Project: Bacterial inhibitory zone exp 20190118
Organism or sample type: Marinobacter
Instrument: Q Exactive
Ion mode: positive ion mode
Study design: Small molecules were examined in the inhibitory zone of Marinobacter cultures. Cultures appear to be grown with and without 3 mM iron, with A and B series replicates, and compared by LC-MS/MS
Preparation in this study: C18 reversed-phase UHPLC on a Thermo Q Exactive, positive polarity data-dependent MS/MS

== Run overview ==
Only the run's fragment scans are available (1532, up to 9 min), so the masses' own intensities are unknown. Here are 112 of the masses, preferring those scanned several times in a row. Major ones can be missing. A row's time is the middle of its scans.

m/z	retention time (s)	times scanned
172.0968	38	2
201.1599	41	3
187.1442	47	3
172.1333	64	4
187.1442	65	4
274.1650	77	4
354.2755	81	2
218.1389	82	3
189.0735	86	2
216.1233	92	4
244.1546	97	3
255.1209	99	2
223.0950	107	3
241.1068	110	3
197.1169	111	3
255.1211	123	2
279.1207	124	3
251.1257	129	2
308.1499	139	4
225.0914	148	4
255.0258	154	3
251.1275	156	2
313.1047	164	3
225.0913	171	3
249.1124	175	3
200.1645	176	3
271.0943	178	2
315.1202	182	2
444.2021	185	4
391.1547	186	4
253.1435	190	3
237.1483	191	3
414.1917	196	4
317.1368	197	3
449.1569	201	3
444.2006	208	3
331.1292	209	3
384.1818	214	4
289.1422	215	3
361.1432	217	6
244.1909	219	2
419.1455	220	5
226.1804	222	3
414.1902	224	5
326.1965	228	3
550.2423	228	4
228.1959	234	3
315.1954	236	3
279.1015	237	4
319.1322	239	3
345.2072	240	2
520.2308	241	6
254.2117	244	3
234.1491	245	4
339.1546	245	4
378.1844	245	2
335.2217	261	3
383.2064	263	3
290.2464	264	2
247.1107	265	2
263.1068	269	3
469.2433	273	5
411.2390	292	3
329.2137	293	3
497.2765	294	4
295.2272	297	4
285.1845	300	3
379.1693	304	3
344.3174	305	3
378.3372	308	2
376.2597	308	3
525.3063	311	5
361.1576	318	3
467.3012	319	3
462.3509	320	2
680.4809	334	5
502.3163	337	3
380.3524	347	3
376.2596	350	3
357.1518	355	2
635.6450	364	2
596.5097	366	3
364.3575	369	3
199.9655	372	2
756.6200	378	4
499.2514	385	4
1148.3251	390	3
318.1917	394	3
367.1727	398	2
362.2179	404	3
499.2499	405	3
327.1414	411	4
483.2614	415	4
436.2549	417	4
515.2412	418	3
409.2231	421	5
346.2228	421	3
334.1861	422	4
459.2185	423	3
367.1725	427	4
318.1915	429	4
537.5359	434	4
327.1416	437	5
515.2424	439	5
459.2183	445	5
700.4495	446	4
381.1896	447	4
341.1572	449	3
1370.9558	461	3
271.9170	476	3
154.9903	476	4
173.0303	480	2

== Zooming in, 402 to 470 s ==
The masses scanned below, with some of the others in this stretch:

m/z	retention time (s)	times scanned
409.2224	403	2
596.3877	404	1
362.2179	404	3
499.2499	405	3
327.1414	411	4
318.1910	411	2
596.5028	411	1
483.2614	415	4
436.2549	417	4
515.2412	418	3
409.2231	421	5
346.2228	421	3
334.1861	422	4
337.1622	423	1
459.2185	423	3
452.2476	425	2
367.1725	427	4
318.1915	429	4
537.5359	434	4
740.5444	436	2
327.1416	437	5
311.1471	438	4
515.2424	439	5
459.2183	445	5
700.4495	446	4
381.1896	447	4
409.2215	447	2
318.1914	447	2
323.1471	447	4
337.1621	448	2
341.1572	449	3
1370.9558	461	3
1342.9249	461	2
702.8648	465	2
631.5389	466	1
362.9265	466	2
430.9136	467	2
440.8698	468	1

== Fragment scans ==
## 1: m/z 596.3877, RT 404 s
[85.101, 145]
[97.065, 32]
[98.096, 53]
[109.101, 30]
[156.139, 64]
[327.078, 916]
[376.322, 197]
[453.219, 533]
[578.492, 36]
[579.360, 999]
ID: Likely formula C36H51O4P ([M+NH4]+, ion C36H55NO4P+).
Fragment ions:
85.101 C6H13+
156.139 C9H18NO+
453.219 C27H34O4P+
579.360 C36H52O4P+ loss of NH3

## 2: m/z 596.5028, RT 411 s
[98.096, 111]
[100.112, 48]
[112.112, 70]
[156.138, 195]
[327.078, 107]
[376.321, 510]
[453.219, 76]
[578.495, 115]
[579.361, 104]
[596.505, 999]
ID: Neutral losses: H2O to 578.495. Tentative formulas, best first: C32H71NO6P+, score 0.82; C39H66NO3+, score 0.15. Assuming C32H71NO6P+: peaks explained: 578.495 C32H69NO5P+, 156.138 C9H18NO+, 112.112 C7H14N+, 100.112 C6H14N+, 98.096 C6H12N+.

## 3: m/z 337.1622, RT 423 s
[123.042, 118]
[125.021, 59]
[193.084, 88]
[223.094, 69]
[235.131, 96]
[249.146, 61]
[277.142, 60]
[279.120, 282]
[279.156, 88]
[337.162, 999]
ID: Likely formula C16H26O6 ([M+Na]+, ion C16H26NaO6+).
Fragment ions:
123.042 C5H8NaO2+
125.021 C4H6NaO3+
193.084 C9H14NaO3+
223.094 C10H16NaO4+
249.146 C13H22NaO3+ loss of C3H4O3
277.142 C14H22NaO4+ loss of C2H4O2
279.156 C14H24NaO4+ loss of C2H2O2
337.162 C16H26NaO6+ (precursor)

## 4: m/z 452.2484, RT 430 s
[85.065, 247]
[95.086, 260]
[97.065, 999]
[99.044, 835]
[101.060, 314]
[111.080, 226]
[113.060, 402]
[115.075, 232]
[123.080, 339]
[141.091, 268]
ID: Likely formula C20H34O10 ([M+NH4]+, ion C20H38NO10+).
Fragment ions:
85.065 C5H9O+
95.086 C7H11+
97.065 C6H9O+
99.044 C5H7O2+
101.060 C5H9O2+
111.080 C7H11O+
113.060 C6H9O2+
115.075 C6H11O2+
123.080 C8H11O+
141.091 C8H13O2+

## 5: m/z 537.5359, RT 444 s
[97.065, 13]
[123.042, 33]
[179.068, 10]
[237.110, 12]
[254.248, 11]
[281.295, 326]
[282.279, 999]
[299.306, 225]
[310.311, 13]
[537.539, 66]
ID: [M+H]+ of C34H68N2O2; probably N-[2-(hexadecanoylamino)ethyl]hexadecanamide, CCCCCCCCCCCCCCCC(=O)NCCNC(=O)CCCCCCCCCCCCCCC or a near isomer.
Fragment ions:
281.295 C18H37N2+
282.279 C18H36NO+
299.306 C18H39N2O+
537.539 C34H69N2O2+ (precursor)

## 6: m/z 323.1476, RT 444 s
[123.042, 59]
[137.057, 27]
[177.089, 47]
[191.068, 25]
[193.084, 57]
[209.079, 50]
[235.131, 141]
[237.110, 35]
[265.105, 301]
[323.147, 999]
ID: Likely formula C15H24O6 ([M+Na]+, ion C15H24NaO6+).
Fragment ions:
123.042 C5H8NaO2+
137.057 C6H10NaO2+
177.089 C9H14NaO2+
191.068 C9H12NaO3+
193.084 C9H14NaO3+
209.079 C9H14NaO4+
235.131 C12H20NaO3+ loss of C3H4O3
237.110 C11H18NaO4+ loss of C4H6O2
323.147 C15H24NaO6+ (precursor)

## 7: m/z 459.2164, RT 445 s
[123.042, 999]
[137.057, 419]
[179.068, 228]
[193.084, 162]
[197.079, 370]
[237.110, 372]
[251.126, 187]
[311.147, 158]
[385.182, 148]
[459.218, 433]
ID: Probably not a sample metabolite as such: magnesium adduct ion, MgC16H38N3O8Cl+.

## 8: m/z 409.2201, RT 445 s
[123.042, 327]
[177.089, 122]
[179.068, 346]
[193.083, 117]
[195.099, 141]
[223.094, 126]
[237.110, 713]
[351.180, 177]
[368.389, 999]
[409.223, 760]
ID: Best ion formula, uncertain: C22H33O7+. Some main peaks are unassigned, so the spectrum may be mixed.

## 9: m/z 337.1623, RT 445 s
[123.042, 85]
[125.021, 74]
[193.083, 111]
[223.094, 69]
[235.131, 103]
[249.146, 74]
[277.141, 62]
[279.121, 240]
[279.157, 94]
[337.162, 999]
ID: Likely formula C16H26O6 ([M+Na]+, ion C16H26NaO6+).
Fragment ions:
123.042 C5H8NaO2+
125.021 C4H6NaO3+
193.083 C9H14NaO3+
223.094 C10H16NaO4+
235.131 C12H20NaO3+
249.146 C13H22NaO3+ loss of C3H4O3
277.141 C14H22NaO4+ loss of C2H4O2
337.162 C16H26NaO6+ (precursor)

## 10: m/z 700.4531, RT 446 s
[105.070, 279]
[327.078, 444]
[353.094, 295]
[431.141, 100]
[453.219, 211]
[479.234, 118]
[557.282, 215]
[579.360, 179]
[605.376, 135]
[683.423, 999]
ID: Neutral losses: NH3 to 683.423. By mass alone: 105.070 C8H9+. Tentative formulas, best first: C44H62NO6+, score 0.12.

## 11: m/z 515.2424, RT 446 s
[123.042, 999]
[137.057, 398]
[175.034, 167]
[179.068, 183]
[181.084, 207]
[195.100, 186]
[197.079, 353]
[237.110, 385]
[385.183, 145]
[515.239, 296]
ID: Likely formula C23H40O11 ([M+Na]+, ion C23H40NaO11+).
Fragment ions:
123.042 C5H8NaO2+
137.057 C6H10NaO2+
179.068 C8H12NaO3+
181.084 C8H14NaO3+
197.079 C8H14NaO4+
237.110 C11H18NaO4+

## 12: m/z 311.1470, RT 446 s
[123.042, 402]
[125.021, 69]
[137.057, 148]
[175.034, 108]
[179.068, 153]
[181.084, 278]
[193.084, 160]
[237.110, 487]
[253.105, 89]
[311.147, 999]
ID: Likely formula C14H24O6 ([M+Na]+, ion C14H24NaO6+).
Fragment ions:
123.042 C5H8NaO2+
125.021 C4H6NaO3+
137.057 C6H10NaO2+
179.068 C8H12NaO3+
181.084 C8H14NaO3+
193.084 C9H14NaO3+
237.110 C11H18NaO4+ loss of C3H6O2
253.105 C11H18NaO5+ loss of C3H6O
311.147 C14H24NaO6+ (precursor)

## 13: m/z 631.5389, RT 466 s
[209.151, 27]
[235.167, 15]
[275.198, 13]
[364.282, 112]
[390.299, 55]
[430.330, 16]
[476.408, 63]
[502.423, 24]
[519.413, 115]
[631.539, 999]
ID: Tentative formulas, best first: C39H71N2O4+, score 0.08.

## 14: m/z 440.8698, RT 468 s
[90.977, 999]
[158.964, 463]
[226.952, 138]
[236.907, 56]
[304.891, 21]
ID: Reads as inorganic or metal-containing ion.

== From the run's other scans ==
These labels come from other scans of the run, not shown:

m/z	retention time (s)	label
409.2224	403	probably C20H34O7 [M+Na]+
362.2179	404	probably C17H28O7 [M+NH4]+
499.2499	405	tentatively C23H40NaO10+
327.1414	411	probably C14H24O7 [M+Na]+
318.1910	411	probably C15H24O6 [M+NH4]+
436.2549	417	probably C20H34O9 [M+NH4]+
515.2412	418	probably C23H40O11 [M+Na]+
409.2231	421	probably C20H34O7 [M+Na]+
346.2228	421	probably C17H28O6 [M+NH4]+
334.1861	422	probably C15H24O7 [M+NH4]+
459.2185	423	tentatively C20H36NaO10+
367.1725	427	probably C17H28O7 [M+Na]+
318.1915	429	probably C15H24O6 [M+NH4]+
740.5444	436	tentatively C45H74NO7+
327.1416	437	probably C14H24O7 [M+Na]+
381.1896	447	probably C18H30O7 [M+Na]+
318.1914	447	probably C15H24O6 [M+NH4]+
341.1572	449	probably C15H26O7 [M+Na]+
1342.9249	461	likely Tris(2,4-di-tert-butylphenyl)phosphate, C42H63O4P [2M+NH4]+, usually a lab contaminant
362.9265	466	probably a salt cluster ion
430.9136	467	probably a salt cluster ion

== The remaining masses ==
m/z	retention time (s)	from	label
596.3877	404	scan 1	probably C36H51O4P [M+NH4]+
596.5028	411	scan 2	unassigned
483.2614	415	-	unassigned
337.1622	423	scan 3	probably C16H26O6 [M+Na]+
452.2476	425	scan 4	probably C20H34O10 [M+NH4]+
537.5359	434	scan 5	likely N-[2-(hexadecanoylamino)ethyl]hexadecanamide or an isomer, C34H68N2O2 [M+H]+, usually a lab contaminant
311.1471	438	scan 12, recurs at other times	probably C14H24O6 [M+Na]+ (perhaps background, or a peak's tail)
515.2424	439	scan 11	probably C23H40O11 [M+Na]+
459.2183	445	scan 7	probably a magnesium adduct ion
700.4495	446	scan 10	unassigned
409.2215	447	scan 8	tentatively C22H33O7+ (the spectrum may be mixed)
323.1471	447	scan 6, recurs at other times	probably C15H24O6 [M+Na]+ (perhaps background, or a peak's tail)
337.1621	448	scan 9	probably C16H26O6 [M+Na]+
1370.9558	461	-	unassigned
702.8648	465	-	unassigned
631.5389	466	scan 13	unassigned
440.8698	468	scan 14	probably an inorganic or metal-containing ion